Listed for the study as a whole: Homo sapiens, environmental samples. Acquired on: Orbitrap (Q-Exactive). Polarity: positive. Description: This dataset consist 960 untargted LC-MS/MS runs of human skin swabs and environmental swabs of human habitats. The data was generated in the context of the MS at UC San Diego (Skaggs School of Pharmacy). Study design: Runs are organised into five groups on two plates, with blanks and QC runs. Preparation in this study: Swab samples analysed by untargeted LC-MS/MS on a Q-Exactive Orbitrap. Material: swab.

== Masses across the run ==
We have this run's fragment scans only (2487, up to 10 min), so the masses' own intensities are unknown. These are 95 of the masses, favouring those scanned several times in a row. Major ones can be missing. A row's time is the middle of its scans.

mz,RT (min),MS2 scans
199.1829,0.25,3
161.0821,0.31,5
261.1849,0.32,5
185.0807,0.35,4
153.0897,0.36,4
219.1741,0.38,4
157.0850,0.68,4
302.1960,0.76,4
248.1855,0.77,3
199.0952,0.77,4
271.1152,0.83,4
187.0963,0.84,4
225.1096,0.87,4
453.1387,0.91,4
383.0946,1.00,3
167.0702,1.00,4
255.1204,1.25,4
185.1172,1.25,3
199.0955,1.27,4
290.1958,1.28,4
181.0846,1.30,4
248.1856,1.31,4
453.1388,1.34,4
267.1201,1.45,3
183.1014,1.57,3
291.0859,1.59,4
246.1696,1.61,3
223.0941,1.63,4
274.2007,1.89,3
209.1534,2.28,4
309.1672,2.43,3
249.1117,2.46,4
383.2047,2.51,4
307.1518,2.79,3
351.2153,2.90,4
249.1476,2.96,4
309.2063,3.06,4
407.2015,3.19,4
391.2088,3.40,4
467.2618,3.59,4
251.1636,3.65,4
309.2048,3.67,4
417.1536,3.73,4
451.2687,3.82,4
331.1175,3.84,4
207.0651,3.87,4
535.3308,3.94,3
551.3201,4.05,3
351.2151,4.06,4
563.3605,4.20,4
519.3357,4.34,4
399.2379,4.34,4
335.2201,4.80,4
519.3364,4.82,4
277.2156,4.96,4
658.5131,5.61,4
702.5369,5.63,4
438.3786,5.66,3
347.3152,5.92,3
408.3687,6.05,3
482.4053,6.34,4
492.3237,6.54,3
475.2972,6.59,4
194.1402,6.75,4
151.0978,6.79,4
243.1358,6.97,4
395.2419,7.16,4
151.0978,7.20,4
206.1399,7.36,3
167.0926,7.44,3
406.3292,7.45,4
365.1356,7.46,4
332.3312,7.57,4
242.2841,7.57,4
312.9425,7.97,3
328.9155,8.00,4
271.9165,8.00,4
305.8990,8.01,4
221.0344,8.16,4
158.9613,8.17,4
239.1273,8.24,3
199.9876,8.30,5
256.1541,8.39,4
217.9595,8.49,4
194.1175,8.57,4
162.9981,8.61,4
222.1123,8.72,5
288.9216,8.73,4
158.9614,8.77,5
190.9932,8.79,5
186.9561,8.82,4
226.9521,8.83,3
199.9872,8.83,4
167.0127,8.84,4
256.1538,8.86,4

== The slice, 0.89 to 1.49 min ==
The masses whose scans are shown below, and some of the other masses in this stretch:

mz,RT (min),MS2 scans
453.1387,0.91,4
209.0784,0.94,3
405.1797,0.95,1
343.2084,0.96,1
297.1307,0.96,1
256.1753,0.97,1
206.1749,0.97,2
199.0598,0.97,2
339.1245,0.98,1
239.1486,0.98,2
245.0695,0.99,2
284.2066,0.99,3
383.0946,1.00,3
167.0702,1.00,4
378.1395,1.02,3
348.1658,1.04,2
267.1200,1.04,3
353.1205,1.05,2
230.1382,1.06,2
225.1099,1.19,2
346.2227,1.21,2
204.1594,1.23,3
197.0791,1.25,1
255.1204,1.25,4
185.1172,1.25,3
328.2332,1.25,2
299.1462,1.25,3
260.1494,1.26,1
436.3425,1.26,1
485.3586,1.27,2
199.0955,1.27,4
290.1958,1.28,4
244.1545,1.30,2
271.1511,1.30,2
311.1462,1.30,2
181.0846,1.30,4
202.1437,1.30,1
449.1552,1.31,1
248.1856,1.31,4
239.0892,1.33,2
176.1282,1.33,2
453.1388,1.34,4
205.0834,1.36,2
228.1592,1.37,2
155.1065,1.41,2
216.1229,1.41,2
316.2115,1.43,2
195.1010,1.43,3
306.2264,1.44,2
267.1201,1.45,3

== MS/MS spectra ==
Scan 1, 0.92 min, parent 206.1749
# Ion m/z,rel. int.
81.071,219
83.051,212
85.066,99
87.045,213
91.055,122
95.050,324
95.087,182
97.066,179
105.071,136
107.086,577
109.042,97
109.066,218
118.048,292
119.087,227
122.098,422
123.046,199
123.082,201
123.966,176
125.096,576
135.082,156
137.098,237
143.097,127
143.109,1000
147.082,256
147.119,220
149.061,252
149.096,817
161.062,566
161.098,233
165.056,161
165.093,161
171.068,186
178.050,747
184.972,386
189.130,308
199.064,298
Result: C10H24NO3+; most likely C10H20O3 as [M+NH4]+. No structure assigned. Some main peaks are unassigned, so the spectrum may be mixed.

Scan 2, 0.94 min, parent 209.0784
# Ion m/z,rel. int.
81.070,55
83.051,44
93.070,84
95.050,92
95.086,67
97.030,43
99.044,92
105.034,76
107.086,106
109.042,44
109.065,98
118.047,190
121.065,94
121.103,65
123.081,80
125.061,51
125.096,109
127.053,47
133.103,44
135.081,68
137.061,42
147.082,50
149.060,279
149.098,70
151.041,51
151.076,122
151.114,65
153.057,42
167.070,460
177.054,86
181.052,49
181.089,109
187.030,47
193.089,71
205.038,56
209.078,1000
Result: C9H14NaO4+; most likely C9H14O4 as [M+Na]+. No structure assigned. This scan alone may not settle the call. (p = 0.81).
Peak assignments: m/z 81.070 C6H9+; m/z 93.070 C7H9+; m/z 95.050 C6H7O+; m/z 95.086 C7H11+; m/z 99.044 C5H7O2+; m/z 105.034 C7H5O+; m/z 107.086 C8H11+; m/z 109.065 C7H9O+; m/z 121.065 C8H9O+; m/z 149.060 C9H9O2+; m/z 151.076 C9H11O2+; m/z 167.070 C9H11O3+; m/z 209.078 precursor

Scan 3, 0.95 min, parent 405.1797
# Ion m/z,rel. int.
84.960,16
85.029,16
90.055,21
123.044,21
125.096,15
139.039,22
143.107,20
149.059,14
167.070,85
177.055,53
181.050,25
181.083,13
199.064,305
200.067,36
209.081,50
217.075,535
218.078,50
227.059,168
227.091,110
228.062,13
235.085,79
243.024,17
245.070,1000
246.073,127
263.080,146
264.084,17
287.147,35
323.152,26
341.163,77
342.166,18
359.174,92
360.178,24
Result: Small ions: 167.070 C9H11O3+. Formula candidates: C16H29N4O6S+ 0.46.

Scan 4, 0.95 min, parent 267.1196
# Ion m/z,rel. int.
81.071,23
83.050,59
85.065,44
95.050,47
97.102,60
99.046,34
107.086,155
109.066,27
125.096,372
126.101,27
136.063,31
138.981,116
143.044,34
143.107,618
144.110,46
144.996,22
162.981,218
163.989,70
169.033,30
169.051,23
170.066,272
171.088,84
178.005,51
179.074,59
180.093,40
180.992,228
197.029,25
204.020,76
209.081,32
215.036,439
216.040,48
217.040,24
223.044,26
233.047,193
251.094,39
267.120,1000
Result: Best ion formula, uncertain: C12H20NaO5+. This scan alone may not settle the call.

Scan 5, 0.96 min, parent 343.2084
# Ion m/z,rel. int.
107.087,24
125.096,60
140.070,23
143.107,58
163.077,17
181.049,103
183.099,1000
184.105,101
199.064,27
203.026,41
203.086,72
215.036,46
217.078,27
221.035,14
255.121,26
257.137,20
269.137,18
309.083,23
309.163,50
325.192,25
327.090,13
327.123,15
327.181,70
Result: Best ion formula, uncertain: C16H32NaO6+. (p = 0.85).
Peak assignments: m/z 143.107 C8H15O2+; m/z 183.099 C8H16NaO3+

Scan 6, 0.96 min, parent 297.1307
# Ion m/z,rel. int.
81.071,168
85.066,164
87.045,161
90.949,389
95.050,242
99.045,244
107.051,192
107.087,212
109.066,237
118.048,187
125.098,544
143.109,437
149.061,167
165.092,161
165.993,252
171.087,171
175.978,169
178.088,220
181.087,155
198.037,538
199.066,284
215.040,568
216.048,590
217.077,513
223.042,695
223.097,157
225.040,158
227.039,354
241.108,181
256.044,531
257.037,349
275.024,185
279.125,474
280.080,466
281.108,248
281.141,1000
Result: Small ions: 171.087 C6H11N4O2+.

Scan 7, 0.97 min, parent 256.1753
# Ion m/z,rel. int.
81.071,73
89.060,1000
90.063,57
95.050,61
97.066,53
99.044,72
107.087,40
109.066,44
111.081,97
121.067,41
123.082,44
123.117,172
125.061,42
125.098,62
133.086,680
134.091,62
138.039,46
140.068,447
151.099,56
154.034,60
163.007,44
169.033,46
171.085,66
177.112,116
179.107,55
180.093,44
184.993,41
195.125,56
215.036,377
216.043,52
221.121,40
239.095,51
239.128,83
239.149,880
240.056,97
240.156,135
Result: Likely pentaethylene glycol, OCCOCCOCCOCCOCCO (C10H22O6, [M+NH4]+). (p = 0.79). Likely class: Organooxygen compounds.
Possible structures for C10H22O6 [M+NH4]+ (probability): pentaethylene glycol, OCCOCCOCCOCCOCCO (0.79); other (0.21)
Peak assignments: m/z 81.071 C6H9+; m/z 89.060 C4H9O2+ (piece *CCOCCO); m/z 95.050 C6H7O+; m/z 99.044 C5H7O2+; m/z 111.081 C7H11O+; m/z 123.117 C9H15+; m/z 133.086 C6H13O3+ (piece *CCOCCOCCO); m/z 177.112 C8H17O4+ (piece *CCOCCOCCOCCO); m/z 239.149 C10H23O6+ (NH3 lost)

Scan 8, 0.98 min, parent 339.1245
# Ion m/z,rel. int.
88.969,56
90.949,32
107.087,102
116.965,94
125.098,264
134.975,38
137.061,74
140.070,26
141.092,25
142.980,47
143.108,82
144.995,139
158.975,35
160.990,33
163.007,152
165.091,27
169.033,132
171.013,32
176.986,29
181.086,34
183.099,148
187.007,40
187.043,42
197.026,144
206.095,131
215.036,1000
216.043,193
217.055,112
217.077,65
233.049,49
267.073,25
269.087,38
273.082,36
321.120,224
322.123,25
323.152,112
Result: Probably not a sample metabolite as such: iron adduct ion, FeC16H27O4+. This scan alone may not settle the call. (p = 0.80)

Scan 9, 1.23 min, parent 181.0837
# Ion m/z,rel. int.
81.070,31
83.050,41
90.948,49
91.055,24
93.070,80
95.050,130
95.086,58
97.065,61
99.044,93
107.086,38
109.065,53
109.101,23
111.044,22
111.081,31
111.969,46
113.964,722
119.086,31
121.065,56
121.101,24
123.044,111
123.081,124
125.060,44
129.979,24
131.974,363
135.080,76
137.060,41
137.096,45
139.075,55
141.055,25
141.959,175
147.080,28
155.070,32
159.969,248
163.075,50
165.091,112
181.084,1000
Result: The ion is C8H14NaO3+. Another ion of the same compound would help confirm this. Some main peaks are unassigned, so the spectrum may be mixed.

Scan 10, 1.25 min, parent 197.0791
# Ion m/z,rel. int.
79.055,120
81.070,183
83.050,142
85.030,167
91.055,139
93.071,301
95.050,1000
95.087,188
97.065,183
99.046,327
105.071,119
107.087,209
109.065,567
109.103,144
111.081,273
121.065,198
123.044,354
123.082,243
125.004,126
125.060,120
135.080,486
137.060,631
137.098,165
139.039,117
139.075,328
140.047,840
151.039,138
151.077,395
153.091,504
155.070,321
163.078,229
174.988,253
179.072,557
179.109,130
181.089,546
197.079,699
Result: Best ion formula, uncertain: C8H14NaO4+. This scan alone may not settle the call.

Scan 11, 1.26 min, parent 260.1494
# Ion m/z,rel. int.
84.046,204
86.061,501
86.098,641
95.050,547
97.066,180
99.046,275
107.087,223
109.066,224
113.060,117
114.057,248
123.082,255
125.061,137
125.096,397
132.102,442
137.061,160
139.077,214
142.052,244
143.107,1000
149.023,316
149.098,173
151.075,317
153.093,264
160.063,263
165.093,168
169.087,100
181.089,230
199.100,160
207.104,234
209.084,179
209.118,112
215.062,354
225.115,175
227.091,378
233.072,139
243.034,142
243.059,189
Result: The ion is C12H22NO5+. This scan alone may not settle the call.

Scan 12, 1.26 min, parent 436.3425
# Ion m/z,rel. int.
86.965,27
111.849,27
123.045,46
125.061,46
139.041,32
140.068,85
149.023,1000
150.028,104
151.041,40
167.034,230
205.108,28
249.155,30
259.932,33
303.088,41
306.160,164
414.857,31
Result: Best ion formula, uncertain: C26H46NO4+. This scan alone may not settle the call. (p = 0.86).
Possible structures for C26H42O4 [M+NH4]+ (probability): Dinonyl phthalate, CCCCCCCCCOC(=O)c1ccccc1C(=O)OCCCCCCCCC (0.16); 2-octadecoxycarbonylbenzoic acid, CCCCCCCCCCCCCCCCCCOC(=O)c1ccccc1C(=O)O (0.06); 2-(16-methylheptadecan-7-yloxycarbonyl)benzoic acid, CCCCCCC(CCCCCCCCC(C)C)OC(=O)c1ccccc1C(=O)O (0.04); Octyl decyl phthalate, CCCCCCCCCCOC(=O)c1ccccc1C(=O)OCCCCCCCC (0.04); 2-(11-methylheptadecoxycarbonyl)benzoic acid, CCCCCCC(C)CCCCCCCCCCOC(=O)c1ccccc1C(=O)O (0.03); other (0.67)
Peak assignments: m/z 123.045 C7H7O2+; m/z 149.023 C8H5O3+; m/z 167.034 C8H7O4+

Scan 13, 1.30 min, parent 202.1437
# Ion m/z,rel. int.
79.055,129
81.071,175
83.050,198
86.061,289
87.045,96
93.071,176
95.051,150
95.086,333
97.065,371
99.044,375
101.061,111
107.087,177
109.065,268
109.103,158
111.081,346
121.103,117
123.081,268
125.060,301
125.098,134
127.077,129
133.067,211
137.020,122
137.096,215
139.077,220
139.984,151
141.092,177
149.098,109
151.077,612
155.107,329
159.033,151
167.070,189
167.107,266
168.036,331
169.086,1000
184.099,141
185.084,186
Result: Best ion formula, uncertain: C10H20NO3+.

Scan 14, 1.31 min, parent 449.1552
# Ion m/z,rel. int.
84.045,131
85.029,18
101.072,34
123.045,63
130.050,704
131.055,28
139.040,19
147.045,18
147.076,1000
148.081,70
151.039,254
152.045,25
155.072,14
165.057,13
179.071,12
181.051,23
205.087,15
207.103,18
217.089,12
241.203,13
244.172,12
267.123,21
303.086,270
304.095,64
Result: C21H25N2O9+; most likely C21H24N2O9 as [M+H]+. No structure assigned. (p = 0.88).
Possible structures for C21H24N2O9 [M+H]+ (probability): NC(=O)CCC(NCc1c(O)cc(O)c2c1OC(c1ccc(O)c(O)c1)C(O)C2)C(=O)O (in silico) (0.15); other (0.85)
Peak assignments: m/z 84.045 C4H6NO+; m/z 130.050 C5H8NO3+; m/z 147.076 C5H11N2O3+; m/z 151.039 C8H7O3+; m/z 303.086 C16H15O6+

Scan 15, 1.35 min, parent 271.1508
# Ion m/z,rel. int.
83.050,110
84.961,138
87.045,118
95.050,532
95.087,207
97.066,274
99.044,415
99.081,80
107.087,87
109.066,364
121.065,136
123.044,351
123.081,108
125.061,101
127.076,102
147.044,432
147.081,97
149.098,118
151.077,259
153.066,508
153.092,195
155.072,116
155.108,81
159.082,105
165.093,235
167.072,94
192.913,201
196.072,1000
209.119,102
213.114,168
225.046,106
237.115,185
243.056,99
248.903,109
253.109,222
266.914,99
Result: Not annotated.

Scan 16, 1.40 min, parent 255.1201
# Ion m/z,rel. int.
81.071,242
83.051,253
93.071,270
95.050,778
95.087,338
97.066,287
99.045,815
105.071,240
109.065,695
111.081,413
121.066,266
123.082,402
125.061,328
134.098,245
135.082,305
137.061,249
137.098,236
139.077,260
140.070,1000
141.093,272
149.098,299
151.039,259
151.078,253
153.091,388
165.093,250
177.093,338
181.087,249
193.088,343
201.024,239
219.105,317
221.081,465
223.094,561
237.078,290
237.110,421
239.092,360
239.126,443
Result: Precursor loses H2O to 237.110, CH4O to 223.094. Small ions: 111.081 C7H11O+, 99.045 C5H7O2+.

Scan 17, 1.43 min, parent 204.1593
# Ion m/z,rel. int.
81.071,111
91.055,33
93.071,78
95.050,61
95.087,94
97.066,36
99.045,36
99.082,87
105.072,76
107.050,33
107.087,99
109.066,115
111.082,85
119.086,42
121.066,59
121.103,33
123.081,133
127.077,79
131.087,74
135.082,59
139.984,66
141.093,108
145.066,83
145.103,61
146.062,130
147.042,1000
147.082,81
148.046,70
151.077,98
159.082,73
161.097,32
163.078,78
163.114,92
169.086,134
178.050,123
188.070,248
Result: Best ion formula, uncertain: C10H22NO3+. Some main peaks are unassigned, so the spectrum may be mixed.

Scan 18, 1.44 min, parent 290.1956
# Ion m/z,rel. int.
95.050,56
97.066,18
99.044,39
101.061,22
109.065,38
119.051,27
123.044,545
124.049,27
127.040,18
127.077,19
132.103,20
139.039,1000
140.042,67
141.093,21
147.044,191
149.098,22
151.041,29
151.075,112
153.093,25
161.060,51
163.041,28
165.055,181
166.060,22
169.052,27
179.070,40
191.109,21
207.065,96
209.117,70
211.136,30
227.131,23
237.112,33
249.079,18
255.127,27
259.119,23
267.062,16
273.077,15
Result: Unassigned.

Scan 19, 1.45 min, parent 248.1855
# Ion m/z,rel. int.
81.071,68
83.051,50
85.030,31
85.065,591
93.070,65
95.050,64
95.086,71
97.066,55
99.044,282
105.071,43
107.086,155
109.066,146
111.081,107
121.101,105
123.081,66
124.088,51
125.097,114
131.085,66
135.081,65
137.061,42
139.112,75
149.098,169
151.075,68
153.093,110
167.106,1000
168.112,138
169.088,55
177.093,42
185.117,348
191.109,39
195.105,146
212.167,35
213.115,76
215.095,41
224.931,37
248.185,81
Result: C12H26NO4+; most likely C12H22O4 as [M+NH4]+. No structure assigned. (p = 0.84).
Peak assignments: m/z 85.065 C5H9O+; m/z 93.070 C7H9+; m/z 95.050 C6H7O+; m/z 95.086 C7H11+; m/z 99.044 C5H7O2+; m/z 107.086 C8H11+; m/z 111.081 C7H11O+; m/z 131.085 C10H11+; m/z 139.112 C9H15O+; m/z 167.106 C10H15O2+; m/z 185.117 C10H17O3+; m/z 248.185 precursor

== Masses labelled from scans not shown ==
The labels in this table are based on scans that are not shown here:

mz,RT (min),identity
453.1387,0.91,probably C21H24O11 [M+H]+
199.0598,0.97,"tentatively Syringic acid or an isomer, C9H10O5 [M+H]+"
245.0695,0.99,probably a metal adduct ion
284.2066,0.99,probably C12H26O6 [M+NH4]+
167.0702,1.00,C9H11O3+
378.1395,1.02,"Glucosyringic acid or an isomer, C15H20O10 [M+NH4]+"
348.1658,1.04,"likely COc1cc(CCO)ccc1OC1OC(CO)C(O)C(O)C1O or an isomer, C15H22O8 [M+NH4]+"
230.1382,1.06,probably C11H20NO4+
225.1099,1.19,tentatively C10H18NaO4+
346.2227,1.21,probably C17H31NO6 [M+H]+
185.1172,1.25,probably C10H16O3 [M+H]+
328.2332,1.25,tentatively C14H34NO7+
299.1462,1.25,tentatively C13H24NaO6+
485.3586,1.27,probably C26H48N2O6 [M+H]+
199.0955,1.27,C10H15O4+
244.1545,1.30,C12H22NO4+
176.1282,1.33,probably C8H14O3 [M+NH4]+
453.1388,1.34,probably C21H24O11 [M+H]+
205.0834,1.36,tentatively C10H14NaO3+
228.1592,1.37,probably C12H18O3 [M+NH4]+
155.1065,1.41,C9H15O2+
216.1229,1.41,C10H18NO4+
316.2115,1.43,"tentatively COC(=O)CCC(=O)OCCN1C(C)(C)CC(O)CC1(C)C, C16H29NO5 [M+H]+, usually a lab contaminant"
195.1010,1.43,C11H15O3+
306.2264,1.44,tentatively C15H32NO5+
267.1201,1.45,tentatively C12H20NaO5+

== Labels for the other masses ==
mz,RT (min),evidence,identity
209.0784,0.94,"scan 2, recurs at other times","probably C9H14O4 [M+Na]+ (perhaps background, or a peak's tail)"
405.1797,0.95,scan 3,unknown
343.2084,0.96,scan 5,tentatively C16H32NaO6+
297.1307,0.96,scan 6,unknown
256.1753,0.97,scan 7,"likely pentaethylene glycol, C10H22O6 [M+NH4]+, usually a lab contaminant"
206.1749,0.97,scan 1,probably C10H20O3 [M+NH4]+ (the spectrum may be mixed)
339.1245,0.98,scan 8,probably an iron adduct ion
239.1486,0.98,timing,"probably [M+H]+ of the molecule that gives 256.1753 (likely pentaethylene glycol), usually a lab contaminant"
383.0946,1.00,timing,probably [M+Na]+ of the molecule that gives 378.1395 (Glucosyringic acid or an isomer)
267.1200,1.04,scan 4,tentatively C12H20NaO5+
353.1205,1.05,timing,probably [M+Na]+ of the molecule that gives 348.1658 (likely COc1cc(CCO)ccc1OC1OC(CO)C(O)C(O)C1O or an isomer)
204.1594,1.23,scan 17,tentatively C10H22NO3+ (the spectrum may be mixed)
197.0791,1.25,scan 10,tentatively C8H14NaO4+
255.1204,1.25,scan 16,unknown
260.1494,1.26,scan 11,probably C12H22NO5+
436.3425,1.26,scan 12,tentatively C26H46NO4+
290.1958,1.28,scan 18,unknown
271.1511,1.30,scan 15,unknown
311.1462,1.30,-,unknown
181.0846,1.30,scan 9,probably C8H14NaO3+ (the spectrum may be mixed)
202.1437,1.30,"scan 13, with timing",probably [M+NH4]+ of the molecule that gives 185.1172 (C10H16O3)
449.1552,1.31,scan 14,probably C21H24N2O9 [M+H]+
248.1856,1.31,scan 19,probably C12H22O4 [M+NH4]+
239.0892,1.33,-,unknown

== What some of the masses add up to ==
- At 0.97 min, 2 masses probably come from one molecule, likely pentaethylene glycol (C10H22O6), usually a lab contaminant: 256.1753 [M+NH4]+ and 239.1486 [M+H]+.
- At 1.02 min, 2 masses probably come from one molecule, Glucosyringic acid or an isomer (C15H20O10): 378.1395 [M+NH4]+ and 383.0946 [M+Na]+.
- At 1.04 min, 2 masses probably come from one molecule, likely COc1cc(CCO)ccc1OC1OC(CO)C(O)C(O)C1O or an isomer (C15H22O8): 348.1658 [M+NH4]+ and 353.1205 [M+Na]+.
- At 1.25 min, 2 masses probably come from one molecule, C10H16O3: 185.1172 [M+H]+ and 202.1437 [M+NH4]+.